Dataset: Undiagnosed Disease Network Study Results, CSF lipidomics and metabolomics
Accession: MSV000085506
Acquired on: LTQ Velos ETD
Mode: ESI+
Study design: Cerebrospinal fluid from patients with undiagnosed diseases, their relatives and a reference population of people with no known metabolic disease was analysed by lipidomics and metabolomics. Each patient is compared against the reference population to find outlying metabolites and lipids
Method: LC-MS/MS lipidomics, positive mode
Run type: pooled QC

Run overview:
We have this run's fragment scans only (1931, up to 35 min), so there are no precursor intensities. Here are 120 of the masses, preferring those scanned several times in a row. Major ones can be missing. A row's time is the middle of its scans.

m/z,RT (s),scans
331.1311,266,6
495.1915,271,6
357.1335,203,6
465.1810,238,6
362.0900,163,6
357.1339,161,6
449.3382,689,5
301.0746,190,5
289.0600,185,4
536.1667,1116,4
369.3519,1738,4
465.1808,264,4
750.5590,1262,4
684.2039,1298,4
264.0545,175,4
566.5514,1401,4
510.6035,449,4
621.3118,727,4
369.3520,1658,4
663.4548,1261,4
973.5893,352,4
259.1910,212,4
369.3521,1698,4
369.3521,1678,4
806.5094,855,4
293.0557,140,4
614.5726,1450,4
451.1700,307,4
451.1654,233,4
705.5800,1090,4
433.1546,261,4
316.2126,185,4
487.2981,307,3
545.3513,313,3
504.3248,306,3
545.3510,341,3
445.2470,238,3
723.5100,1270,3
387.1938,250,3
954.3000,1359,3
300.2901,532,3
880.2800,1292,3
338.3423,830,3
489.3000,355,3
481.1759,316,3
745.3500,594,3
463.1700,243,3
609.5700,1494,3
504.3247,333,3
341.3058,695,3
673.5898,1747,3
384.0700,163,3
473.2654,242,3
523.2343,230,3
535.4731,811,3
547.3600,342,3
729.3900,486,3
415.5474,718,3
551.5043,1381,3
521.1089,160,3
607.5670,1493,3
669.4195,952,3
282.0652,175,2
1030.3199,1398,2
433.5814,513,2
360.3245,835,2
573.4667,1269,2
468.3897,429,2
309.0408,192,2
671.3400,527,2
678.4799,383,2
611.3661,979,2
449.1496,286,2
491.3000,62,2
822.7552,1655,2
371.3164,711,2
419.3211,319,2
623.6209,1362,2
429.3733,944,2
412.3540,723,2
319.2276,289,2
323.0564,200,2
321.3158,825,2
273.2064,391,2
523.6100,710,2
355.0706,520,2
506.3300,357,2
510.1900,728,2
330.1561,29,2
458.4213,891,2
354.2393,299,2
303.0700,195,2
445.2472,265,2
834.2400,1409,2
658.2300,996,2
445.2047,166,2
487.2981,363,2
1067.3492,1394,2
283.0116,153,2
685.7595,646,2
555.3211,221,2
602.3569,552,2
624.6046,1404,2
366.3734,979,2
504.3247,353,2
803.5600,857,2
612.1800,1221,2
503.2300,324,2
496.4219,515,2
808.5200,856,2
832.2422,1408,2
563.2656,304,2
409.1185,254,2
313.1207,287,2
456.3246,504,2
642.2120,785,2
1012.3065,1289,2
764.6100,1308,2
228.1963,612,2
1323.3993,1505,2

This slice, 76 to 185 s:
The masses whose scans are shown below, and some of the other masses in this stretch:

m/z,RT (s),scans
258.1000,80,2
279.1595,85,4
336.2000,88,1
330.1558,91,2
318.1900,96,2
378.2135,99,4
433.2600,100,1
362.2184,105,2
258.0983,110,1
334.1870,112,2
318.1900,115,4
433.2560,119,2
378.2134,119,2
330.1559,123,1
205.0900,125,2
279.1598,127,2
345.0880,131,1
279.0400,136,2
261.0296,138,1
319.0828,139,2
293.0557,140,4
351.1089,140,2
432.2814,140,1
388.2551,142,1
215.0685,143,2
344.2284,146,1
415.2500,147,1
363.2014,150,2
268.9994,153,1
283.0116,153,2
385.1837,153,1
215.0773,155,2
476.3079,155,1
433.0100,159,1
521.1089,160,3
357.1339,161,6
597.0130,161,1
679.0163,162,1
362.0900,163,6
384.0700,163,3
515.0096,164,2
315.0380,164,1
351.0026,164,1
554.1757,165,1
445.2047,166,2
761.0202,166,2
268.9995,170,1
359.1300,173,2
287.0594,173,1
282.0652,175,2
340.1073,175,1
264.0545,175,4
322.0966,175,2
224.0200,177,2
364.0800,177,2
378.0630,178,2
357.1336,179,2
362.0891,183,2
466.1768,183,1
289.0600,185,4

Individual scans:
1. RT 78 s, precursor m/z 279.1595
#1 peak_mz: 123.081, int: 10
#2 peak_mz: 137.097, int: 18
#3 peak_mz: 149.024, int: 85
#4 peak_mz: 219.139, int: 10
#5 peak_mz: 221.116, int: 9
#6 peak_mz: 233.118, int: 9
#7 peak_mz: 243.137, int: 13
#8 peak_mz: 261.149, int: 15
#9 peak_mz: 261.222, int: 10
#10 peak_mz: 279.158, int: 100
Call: Ion C16H23O4+, likely [M+H]+ of C16H22O4; structure open. Likely class: Benzene and substituted derivatives.
Peak assignments: 123.081: C8H11O+ | 137.097: C9H13O+ | 149.024: C8H5O3+ | 219.139: C14H19O2+ (loss of C2H4O2) | 233.118: C14H17O3+ (loss of C2H6O) | 243.137: C16H19O2+ (loss of 2 H2O) | 261.149: C16H21O3+ (loss of H2O) | 279.158: C16H23O4+ (precursor)

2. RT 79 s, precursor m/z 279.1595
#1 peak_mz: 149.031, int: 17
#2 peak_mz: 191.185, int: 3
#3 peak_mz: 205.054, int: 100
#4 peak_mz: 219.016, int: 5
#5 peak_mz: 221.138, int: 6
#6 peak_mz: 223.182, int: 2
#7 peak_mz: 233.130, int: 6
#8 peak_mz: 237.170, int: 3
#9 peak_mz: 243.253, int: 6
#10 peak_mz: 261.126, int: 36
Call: Composition C16H23O4+; not identified further. A better scan would help confirm this. Much of the strong signal is not assigned to this ion.

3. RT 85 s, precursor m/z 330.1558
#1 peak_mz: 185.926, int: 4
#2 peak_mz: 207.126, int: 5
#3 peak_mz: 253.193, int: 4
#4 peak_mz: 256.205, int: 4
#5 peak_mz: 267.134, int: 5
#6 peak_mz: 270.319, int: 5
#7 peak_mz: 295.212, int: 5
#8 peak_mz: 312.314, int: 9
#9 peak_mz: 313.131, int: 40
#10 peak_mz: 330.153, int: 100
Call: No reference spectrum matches. Formula: undetermined. Precursor loses NH3 to 313.131.

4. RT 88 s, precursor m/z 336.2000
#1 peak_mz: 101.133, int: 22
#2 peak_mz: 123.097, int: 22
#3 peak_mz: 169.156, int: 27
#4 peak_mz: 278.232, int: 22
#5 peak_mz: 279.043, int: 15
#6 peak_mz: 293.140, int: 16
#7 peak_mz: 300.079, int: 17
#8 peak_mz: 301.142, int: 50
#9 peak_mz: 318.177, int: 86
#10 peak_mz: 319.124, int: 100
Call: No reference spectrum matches. Formula: undetermined. By mass alone: 101.133 C7H17+.

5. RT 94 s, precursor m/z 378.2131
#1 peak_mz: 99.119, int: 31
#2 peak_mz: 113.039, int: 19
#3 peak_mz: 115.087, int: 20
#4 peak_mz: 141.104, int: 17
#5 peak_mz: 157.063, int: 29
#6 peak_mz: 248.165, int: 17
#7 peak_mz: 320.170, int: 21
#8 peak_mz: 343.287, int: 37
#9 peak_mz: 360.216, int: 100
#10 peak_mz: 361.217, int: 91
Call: Ion formula probably C17H32NO8+. A better scan would help confirm this. Much of the strong signal is not assigned to this ion.

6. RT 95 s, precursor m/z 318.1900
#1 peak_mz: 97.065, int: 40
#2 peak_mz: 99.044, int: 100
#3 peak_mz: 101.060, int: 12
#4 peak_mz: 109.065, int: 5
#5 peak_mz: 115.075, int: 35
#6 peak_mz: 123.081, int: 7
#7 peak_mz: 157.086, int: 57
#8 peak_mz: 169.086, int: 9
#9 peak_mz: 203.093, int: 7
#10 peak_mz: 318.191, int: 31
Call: Ion C15H28NO6+, likely [M+NH4]+ of C15H24O6; structure open.
Peak assignments: 97.065: C6H9O+ | 99.044: C5H7O2+ | 101.060: C5H9O2+ | 109.065: C7H9O+ | 115.075: C6H11O2+ | 123.081: C8H11O+ | 157.086: C8H13O3+ | 169.086: C9H13O3+ | 318.191: C15H28NO6+ (precursor)

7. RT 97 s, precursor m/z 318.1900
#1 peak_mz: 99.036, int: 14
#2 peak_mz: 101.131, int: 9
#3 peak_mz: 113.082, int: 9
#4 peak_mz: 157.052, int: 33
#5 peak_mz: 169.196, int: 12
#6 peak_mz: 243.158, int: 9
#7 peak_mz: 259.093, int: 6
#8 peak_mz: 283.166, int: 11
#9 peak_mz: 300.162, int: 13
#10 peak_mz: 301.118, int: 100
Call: Composition C15H28NO6+; not identified further. A better scan would help confirm this. Much of the strong signal is not assigned to this ion.

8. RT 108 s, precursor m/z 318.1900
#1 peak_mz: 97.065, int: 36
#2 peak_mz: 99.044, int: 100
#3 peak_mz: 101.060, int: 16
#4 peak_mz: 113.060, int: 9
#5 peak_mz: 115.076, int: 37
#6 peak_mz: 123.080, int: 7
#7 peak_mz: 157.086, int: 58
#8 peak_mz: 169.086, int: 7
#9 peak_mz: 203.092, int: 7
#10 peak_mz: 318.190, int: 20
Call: Ion C15H28NO6+, likely [M+NH4]+ of C15H24O6; structure open.
Peak assignments: 97.065: C6H9O+ | 99.044: C5H7O2+ | 101.060: C5H9O2+ | 113.060: C6H9O2+ | 115.076: C6H11O2+ | 123.080: C8H11O+ | 157.086: C8H13O3+ | 169.086: C9H13O3+ | 203.092: C9H15O5+ | 318.190: C15H28NO6+ (precursor)

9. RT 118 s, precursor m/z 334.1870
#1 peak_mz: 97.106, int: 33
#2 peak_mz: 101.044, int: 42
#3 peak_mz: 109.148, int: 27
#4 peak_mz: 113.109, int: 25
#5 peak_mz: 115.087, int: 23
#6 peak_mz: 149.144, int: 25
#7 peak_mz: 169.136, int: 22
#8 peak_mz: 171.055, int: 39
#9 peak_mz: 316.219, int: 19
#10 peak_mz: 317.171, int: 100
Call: Ion formula probably C15H28NO7+. A better scan would help confirm this. Much of the strong signal is not assigned to this ion.

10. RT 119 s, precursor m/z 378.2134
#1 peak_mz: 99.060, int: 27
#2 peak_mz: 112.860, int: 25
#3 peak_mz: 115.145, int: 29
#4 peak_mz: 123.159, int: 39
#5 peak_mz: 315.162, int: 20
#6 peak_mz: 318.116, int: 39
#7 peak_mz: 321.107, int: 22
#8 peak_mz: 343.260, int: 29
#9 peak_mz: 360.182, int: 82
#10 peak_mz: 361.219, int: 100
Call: Ion formula probably C17H32NO8+. A better scan would help confirm this. Much of the strong signal is not assigned to this ion.

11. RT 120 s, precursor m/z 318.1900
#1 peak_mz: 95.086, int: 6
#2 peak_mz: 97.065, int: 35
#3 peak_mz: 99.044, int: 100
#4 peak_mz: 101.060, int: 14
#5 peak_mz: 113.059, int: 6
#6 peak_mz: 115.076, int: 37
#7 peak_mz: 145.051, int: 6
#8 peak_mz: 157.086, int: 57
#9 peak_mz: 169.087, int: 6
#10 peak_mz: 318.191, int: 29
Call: Ion C15H28NO6+, likely [M+NH4]+ of C15H24O6; structure open.
Peak assignments: 95.086: C7H11+ | 97.065: C6H9O+ | 99.044: C5H7O2+ | 101.060: C5H9O2+ | 113.059: C6H9O2+ | 115.076: C6H11O2+ | 145.051: C6H9O4+ | 157.086: C8H13O3+ | 169.087: C9H13O3+ | 318.191: C15H28NO6+ (precursor)

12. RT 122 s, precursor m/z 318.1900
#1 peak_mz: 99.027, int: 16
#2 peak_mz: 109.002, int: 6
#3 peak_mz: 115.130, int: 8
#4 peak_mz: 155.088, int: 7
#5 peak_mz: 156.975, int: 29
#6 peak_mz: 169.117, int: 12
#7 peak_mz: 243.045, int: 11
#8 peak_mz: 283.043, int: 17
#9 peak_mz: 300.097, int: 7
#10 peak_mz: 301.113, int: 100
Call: Composition C15H28NO6+; not identified further. A better scan would help confirm this. Much of the strong signal is not assigned to this ion.

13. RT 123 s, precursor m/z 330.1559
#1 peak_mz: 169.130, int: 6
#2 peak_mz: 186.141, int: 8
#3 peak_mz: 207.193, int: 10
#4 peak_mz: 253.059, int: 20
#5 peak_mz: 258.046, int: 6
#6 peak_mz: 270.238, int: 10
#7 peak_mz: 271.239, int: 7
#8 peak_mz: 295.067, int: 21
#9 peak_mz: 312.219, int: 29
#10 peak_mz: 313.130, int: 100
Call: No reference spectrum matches. Candidate ion formulas, none certain: C19H21N3NaO+ 0.08. Precursor loses NH3 to 313.130.

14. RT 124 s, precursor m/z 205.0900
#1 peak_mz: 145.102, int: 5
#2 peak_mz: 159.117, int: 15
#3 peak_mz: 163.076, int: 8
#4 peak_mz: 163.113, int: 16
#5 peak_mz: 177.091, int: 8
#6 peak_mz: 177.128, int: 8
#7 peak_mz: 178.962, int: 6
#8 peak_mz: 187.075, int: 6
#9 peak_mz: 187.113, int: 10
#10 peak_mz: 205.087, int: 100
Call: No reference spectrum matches. Formula: undetermined.

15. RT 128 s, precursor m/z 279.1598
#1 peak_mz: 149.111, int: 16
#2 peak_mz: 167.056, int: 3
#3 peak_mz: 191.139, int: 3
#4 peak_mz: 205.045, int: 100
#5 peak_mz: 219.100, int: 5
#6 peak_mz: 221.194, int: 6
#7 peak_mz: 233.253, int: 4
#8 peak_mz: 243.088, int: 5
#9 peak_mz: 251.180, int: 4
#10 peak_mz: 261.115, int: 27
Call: Composition C16H23O4+; not identified further. A better scan would help confirm this. Much of the strong signal is not assigned to this ion.

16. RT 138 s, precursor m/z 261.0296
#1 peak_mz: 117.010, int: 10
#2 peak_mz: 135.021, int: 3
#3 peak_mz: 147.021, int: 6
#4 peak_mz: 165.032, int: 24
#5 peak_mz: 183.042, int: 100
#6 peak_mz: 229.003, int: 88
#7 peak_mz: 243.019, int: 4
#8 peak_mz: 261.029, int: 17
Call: Likely metal adduct ion.

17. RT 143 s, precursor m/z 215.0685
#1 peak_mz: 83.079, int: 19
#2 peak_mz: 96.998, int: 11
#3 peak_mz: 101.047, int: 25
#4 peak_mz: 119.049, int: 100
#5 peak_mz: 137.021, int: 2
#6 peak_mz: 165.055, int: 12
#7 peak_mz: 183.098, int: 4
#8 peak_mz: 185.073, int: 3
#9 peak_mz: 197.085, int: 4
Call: Ion formula probably C11H12NaO3+. A better scan would help confirm this.
Peak assignments: 119.049: C8H7O+ (loss of C3H5NaO2) | 165.055: C9H9O3+ (loss of C2H3Na)

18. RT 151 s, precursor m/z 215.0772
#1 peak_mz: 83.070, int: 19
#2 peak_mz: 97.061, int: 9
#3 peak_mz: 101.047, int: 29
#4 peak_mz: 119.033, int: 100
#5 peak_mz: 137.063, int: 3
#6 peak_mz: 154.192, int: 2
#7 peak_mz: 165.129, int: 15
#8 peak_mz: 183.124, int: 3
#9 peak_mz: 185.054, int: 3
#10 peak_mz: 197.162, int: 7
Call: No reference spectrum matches. Candidate ion formulas, none certain: C7H11N4O4+ 0.10.

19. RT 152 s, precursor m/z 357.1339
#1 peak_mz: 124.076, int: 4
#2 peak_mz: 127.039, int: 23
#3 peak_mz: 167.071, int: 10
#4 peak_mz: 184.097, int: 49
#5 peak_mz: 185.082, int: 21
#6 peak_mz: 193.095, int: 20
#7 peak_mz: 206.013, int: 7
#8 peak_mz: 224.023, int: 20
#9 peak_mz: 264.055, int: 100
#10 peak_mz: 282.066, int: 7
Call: [M+NH4]+, C12H21NO8S, C1(C)(C)OC2C3OC(C)(C)OC3COC2(COS(N)(=O)=O)O1, topiramate [level 2] Isomers are not excluded. Belongs to Dioxolopyrans.
Peak assignments: 127.039: C6H7O3+ | 167.071: C9H11O3+ | 184.097: C9H14NO3+ | 185.082: C9H13O4+ | 224.023: C6H10NO6S+ | 264.055: C9H14NO6S+ | 282.066: C9H16NO7S+ (loss of C3H9NO)

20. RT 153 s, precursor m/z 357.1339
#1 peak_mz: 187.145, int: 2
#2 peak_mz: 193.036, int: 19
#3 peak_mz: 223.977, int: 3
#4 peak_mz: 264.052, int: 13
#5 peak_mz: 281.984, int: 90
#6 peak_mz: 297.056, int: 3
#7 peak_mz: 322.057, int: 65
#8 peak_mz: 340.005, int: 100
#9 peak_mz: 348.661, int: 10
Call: Composition C12H25N2O8S+; not identified further. A better scan would help confirm this. Much of the strong signal is not assigned to this ion.

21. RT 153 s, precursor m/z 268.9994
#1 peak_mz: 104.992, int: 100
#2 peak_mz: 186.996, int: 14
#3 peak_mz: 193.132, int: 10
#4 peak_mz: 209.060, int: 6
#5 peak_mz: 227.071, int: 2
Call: Reads as salt cluster ion (C6H9O6Na4+). A better scan would help confirm this.

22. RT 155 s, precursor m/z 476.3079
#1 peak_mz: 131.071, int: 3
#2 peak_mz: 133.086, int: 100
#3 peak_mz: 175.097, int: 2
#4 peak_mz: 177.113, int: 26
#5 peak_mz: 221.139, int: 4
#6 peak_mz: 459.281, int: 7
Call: Likely decaethylene glycol, OCCOCCOCCOCCOCCOCCOCCOCCOCCOCCO (C20H42O11, [M+NH4]+). Likely class: Organooxygen compounds.
Chance of each structure for C20H42O11 [M+NH4]+: 0.87 decaethylene glycol, OCCOCCOCCOCCOCCOCCOCCOCCOCCOCCO | 0.13 none of these
Peak assignments: 133.086: C6H13O3+ from *CCOCCOCCO | 177.113: C8H17O4+ from *CCOCCOCCOCCO | 221.139: C10H21O5+ from *CCOCCOCCOCCOCCO | 459.281: C20H43O11+ (loss of NH3)

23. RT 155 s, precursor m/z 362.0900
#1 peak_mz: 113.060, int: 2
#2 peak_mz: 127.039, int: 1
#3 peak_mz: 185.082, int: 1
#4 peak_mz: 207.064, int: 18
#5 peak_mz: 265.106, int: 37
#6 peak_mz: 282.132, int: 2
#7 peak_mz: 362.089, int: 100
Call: Appears at about the same time as scan 19, and together they fit one molecule, C12H21NO8S, as [M+NH4]+ there and [M+Na]+ here. Level 2: topiramate | C12H21NO8S | [M+Na]+ | CC1(C)OC2COC3(COS(N)(=O)=O)OC(C)(C)OC3C2O1 Isomers are not excluded. Class: Dioxolopyrans.
Peak assignments: 113.060: C6H9O2+ | 185.082: C9H13O4+ | 207.064: C9H12NaO4+ | 265.106: C12H18NaO5+ (loss of H3NO3S) | 282.132: C12H21NNaO5+ (loss of SO3) | 362.089: C12H21NNaO8S+ (precursor)

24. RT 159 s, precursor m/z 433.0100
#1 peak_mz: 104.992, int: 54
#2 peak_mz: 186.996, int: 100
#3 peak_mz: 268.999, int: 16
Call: Reads as salt cluster ion (C10H15O10Na6+).

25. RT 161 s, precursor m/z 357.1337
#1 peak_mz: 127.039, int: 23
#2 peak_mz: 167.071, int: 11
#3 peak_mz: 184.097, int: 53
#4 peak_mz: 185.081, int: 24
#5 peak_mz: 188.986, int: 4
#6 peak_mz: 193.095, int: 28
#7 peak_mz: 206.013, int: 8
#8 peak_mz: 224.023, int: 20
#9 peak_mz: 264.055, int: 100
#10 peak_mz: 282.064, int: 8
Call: Neutral formula C12H21NO8S ([M+NH4]+); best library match topiramate, SMILES CC1(C)OC2COC3(COS(N)(=O)=O)OC(C)(C)OC3C2O1. No standard was run, so an isomer is possible. Compound class: Organoheterocyclic compounds > Dioxolopyrans.
Peak assignments: 127.039: C6H7O3+ | 167.071: C9H11O3+ | 184.097: C9H14NO3+ | 185.081: C9H13O4+ | 224.023: C6H10NO6S+ | 264.055: C9H14NO6S+ | 282.064: C9H16NO7S+ (loss of C3H9NO)

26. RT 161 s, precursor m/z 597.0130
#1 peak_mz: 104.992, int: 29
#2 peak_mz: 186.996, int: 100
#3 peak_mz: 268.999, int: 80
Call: Reads as salt cluster ion (C14H21O14Na8+).

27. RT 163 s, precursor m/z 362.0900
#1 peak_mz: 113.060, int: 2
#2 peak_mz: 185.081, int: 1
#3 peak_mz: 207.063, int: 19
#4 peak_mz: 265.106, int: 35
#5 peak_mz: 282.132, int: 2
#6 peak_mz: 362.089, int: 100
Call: Appears at about the same time as scan 19, and together they fit one molecule, C12H21NO8S, as [M+NH4]+ there and [M+Na]+ here. [M+Na]+, C12H21NO8S, CC1(C)OC2COC3(COS(N)(=O)=O)OC(C)(C)OC3C2O1, topiramate [level 2] Stereochemistry is not determined. Compound class: Organoheterocyclic compounds / Dioxolopyrans.
Peak assignments: 113.060: C6H9O2+ | 185.081: C9H13O4+ | 207.063: C9H12NaO4+ | 265.106: C12H18NaO5+ (loss of H3NO3S) | 282.132: C12H21NNaO5+ (loss of SO3) | 362.089: C12H21NNaO8S+ (precursor)

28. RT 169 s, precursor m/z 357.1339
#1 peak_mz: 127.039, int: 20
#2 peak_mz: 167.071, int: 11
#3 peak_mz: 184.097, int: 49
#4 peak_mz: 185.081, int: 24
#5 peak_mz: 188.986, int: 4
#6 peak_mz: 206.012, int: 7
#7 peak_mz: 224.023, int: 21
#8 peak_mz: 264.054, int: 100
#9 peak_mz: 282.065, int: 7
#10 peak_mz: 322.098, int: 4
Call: topiramate, C12H21NO8S, [M+NH4]+, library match (level 2). SMILES CC1(C)OC2COC3(COS(N)(=O)=O)OC(C)(C)OC3C2O1 No standard was run, so an isomer is possible. Class: Organoheterocyclic compounds / Dioxolopyrans.
Peak assignments: 127.039: C6H7O3+ | 167.071: C9H11O3+ | 184.097: C9H14NO3+ | 185.081: C9H13O4+ | 224.023: C6H10NO6S+ | 264.054: C9H14NO6S+ | 282.065: C9H16NO7S+ (loss of C3H9NO) | 322.098: C12H20NO7S+ (loss of H2O + NH3)

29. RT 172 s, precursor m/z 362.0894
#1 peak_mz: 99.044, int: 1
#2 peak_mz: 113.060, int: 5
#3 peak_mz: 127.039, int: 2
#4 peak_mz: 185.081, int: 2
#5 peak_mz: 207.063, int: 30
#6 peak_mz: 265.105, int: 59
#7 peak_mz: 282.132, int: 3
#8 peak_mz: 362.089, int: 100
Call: This mass peaks at the same time as that of scan 19, and the two masses fit one molecule, C12H21NO8S, as [M+NH4]+ there and [M+Na]+ here. Neutral formula C12H21NO8S ([M+Na]+); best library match topiramate, SMILES CC1(C)OC2COC3(COS(N)(=O)=O)OC(C)(C)OC3C2O1. Isomers are not excluded. Compound class: Dioxolopyrans.
Peak assignments: 113.060: C6H9O2+ | 185.081: C9H13O4+ | 207.063: C9H12NaO4+ | 265.105: C12H18NaO5+ (loss of H3NO3S) | 282.132: C12H21NNaO5+ (loss of SO3) | 362.089: C12H21NNaO8S+ (precursor)

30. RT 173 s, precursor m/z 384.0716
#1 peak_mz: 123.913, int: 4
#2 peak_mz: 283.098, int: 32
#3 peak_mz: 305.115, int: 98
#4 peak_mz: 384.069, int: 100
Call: This mass peaks at the same time as that of scan 19, and the two masses fit one molecule, C12H21NO8S, as [M+NH4]+ there and [M+2Na-H]+ here. Going by this scan only: [M+H]+ of C12H21N3O5S3; a weak lead is Brinzolamide, CCNC1CN(CCCOC)S(=O)(=O)c2sc(S(N)(=O)=O)cc21 or something close to it.
Chance of each structure for C12H21N3O5S3 [M+H]+: 0.41 Brinzolamide, CCNC1CN(CCCOC)S(=O)(=O)c2sc(S(N)(=O)=O)cc21 | 0.59 none of these
Peak assignments: 305.115: C12H21N2O5S+ (loss of HNS2) | 384.069: C12H22N3O5S3+ (precursor)

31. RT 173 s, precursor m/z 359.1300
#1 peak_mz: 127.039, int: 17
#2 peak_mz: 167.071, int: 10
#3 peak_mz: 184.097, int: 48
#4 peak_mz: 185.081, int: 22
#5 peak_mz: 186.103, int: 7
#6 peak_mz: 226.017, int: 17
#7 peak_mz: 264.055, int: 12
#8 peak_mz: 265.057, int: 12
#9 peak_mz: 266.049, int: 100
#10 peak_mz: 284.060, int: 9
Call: Ion formula probably C12H25N2O8S+. What was isolated is the M+2 isotope of that ion.

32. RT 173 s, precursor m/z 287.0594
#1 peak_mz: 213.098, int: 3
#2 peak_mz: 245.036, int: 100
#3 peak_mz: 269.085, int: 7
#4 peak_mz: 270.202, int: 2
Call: Ion formula probably C15H12ClN2O2+. A better scan would help confirm this.
Peak assignments: 245.036: C14H10ClO2+ (loss of CH2N2)

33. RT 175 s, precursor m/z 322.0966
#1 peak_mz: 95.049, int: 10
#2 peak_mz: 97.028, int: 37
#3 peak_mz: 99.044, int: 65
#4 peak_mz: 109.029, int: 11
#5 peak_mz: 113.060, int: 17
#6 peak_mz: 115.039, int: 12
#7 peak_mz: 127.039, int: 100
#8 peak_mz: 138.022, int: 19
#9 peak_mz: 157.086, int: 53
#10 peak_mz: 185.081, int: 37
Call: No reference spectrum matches. Candidate ion formulas, none certain: C12H20NO7S+ 0.41. By mass alone: 115.039 C5H7O3+.

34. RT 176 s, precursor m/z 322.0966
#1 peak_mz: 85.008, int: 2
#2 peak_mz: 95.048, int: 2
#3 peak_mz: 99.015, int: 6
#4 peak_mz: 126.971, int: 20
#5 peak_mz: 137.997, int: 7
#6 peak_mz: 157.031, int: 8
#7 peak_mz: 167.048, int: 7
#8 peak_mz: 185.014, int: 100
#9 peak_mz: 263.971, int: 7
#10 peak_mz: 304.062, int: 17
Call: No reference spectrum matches. Formula: undetermined.

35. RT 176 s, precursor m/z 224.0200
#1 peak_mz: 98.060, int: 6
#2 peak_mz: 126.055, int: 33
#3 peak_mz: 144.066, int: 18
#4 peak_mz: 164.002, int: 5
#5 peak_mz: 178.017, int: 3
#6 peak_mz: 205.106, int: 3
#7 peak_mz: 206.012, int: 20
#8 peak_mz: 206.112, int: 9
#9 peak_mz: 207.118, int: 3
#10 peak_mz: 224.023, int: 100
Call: Ion C6H10NO6S+, likely [M+H]+ of C6H9NO6S; structure open.
Peak assignments: 98.060: C5H8NO+ | 126.055: C6H8NO2+ (loss of H2O4S) | 144.066: C6H10NO3+ (loss of SO3) | 164.002: C4H6NO4S+ (loss of C2H4O2) | 178.017: C5H8NO4S+ (loss of CH2O2) | 206.012: C6H8NO5S+ (loss of H2O) | 224.023: C6H10NO6S+ (precursor)

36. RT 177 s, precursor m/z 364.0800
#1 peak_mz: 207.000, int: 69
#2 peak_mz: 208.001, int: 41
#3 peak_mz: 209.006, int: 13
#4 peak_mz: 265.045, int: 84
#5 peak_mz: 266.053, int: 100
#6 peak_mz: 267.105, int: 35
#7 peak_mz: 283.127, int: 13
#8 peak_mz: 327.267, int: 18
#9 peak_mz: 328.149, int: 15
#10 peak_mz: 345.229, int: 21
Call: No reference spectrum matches. Candidate ion formulas, none certain: C16H18N3O3S2+ 0.10.

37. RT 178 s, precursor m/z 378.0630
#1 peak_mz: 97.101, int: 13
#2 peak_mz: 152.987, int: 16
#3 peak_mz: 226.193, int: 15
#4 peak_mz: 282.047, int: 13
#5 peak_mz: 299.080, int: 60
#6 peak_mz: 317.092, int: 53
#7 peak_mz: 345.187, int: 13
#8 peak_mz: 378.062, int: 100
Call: Composition C12H21KNO8S+; not identified further. This ion alone may not settle the call.

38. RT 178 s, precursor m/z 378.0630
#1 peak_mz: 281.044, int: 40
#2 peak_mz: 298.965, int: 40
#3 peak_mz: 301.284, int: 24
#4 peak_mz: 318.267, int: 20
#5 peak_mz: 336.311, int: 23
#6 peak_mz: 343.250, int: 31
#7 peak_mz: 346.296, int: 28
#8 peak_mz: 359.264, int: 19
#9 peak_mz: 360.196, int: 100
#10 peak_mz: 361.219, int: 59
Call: Composition C12H21KNO8S+; not identified further. This ion alone may not settle the call.

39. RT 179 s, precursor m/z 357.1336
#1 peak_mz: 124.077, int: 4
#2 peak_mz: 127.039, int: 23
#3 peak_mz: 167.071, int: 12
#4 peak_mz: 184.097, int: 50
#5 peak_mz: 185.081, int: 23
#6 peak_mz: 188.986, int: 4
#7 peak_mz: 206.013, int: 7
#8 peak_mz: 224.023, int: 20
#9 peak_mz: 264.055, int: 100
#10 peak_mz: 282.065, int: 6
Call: [M+NH4]+, C12H21NO8S, O=S(N)(=O)OCC12OCC3OC(C)(C)OC3C1OC(C)(C)O2, topiramate [level 2] Stereochemistry is not determined. Class: Organoheterocyclic compounds > Dioxolopyrans.
Peak assignments: 127.039: C6H7O3+ | 167.071: C9H11O3+ | 184.097: C9H14NO3+ | 185.081: C9H13O4+ | 224.023: C6H10NO6S+ | 264.055: C9H14NO6S+ | 282.065: C9H16NO7S+ (loss of C3H9NO)

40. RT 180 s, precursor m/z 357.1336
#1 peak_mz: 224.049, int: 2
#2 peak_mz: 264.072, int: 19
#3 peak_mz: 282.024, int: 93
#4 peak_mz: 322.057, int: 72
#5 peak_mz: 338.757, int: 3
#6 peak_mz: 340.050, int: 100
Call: Composition C12H25N2O8S+; not identified further. A better scan would help confirm this. Much of the strong signal is not assigned to this ion.

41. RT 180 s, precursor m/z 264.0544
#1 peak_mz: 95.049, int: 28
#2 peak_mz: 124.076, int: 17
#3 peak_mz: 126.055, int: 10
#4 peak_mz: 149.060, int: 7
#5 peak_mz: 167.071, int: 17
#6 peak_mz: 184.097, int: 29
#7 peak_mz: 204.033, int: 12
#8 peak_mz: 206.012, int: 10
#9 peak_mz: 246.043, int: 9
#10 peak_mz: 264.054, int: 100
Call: Ion formula probably C9H14NO6S+. A better scan would help confirm this.
Peak assignments: 95.049: C6H7O+ | 124.076: C7H10NO+ | 126.055: C6H8NO2+ | 167.071: C9H11O3+ (loss of H3NO3S) | 184.097: C9H14NO3+ (loss of SO3) | 204.033: C7H10NO4S+ (loss of C2H4O2) | 206.012: C6H8NO5S+ (loss of C3H6O) | 246.043: C9H12NO5S+ (loss of H2O) | 264.054: C9H14NO6S+ (precursor)

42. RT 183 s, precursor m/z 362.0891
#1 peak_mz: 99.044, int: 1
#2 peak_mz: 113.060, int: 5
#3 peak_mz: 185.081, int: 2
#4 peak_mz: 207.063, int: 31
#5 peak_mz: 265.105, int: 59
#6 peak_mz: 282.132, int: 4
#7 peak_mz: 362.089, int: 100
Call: Elutes with scan 39, and the two masses fit one molecule, C12H21NO8S, as [M+NH4]+ there and [M+Na]+ here. Putatively topiramate (C12H21NO8S, [M+Na]+): CC1(C)OC2COC3(COS(N)(=O)=O)OC(C)(C)OC3C2O1 No standard was run, so an isomer is possible. Belongs to Organoheterocyclic compounds / Dioxolopyrans.
Peak assignments: 113.060: C6H9O2+ | 185.081: C9H13O4+ | 207.063: C9H12NaO4+ | 265.105: C12H18NaO5+ (loss of H3NO3S) | 282.132: C12H21NNaO5+ (loss of SO3) | 362.089: C12H21NNaO8S+ (precursor)

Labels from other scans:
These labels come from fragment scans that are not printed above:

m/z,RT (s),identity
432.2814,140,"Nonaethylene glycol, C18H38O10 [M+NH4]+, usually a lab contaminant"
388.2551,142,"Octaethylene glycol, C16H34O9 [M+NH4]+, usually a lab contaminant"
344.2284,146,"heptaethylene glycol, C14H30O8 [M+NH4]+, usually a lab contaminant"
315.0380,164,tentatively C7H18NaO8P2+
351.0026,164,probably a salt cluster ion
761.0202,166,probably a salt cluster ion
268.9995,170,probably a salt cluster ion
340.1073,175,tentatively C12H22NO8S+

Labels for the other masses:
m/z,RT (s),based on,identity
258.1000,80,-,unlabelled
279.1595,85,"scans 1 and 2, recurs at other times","probably C16H22O4 [M+H]+ (perhaps background, or a peak's tail)"
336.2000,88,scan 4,unlabelled
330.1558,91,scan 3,unlabelled
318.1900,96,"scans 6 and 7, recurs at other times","probably C15H24O6 [M+NH4]+ (perhaps background, or a peak's tail)"
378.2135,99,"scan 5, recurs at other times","tentatively C17H32NO8+ (the spectrum may be mixed) (perhaps background, or a peak's tail)"
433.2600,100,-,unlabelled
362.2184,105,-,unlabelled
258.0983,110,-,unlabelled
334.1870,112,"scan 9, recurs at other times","tentatively C15H28NO7+ (the spectrum may be mixed) (perhaps background, or a peak's tail)"
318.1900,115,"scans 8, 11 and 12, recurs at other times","probably C15H24O6 [M+NH4]+ (perhaps background, or a peak's tail)"
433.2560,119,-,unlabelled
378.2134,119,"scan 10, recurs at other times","tentatively C17H32NO8+ (the spectrum may be mixed) (perhaps background, or a peak's tail)"
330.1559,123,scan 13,unlabelled
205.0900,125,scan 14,unlabelled
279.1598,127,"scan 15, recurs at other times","probably C16H23O4+ (the spectrum may be mixed) (perhaps background, or a peak's tail)"
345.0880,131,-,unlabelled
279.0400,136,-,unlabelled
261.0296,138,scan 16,probably a metal adduct ion
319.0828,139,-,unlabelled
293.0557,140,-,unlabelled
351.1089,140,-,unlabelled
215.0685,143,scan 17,tentatively C11H12NaO3+
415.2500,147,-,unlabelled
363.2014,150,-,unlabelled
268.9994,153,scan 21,probably a salt cluster ion
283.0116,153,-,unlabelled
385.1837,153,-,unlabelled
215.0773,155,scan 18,unlabelled
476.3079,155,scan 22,"likely decaethylene glycol, C20H42O11 [M+NH4]+, usually a lab contaminant"
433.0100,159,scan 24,probably a salt cluster ion
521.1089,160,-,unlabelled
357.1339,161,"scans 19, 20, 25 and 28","putatively topiramate or an isomer, C12H21NO8S [M+NH4]+"
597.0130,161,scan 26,probably a salt cluster ion
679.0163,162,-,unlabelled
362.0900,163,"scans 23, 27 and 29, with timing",probably [M+Na]+ of the molecule that gives 357.1339 (putatively topiramate or an isomer)
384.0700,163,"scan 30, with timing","tentatively Brinzolamide or an isomer, C12H21N3O5S3 [M+H]+, though it may just be [M+2Na-H]+ of the molecule that gives 357.1339 (putatively topiramate or an isomer)"
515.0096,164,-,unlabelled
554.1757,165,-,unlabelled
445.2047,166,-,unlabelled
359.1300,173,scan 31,perhaps an isotope peak of C12H25N2O8S+
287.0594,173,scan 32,tentatively C15H12ClN2O2+
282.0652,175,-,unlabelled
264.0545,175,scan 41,tentatively C9H14NO6S+
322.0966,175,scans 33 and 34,unlabelled
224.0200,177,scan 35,probably C6H9NO6S [M+H]+
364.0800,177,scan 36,unlabelled
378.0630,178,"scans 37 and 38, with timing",probably [M+K]+ of the molecule that gives 357.1336 (putatively topiramate or an isomer)
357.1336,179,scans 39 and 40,"putatively topiramate or an isomer, C12H21NO8S [M+NH4]+"
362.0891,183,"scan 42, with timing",probably [M+Na]+ of the molecule that gives 357.1336 (putatively topiramate or an isomer)
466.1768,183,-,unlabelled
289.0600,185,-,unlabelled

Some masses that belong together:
- At 161 s, 2 masses probably come from one molecule, putatively topiramate or an isomer (C12H21NO8S): 357.1339 [M+NH4]+ and 362.0900 [M+Na]+.
- At 179 s, 3 masses probably come from one molecule, putatively topiramate or an isomer (C12H21NO8S): 357.1336 [M+NH4]+, 362.0891 [M+Na]+ and 378.0630 [M+K]+.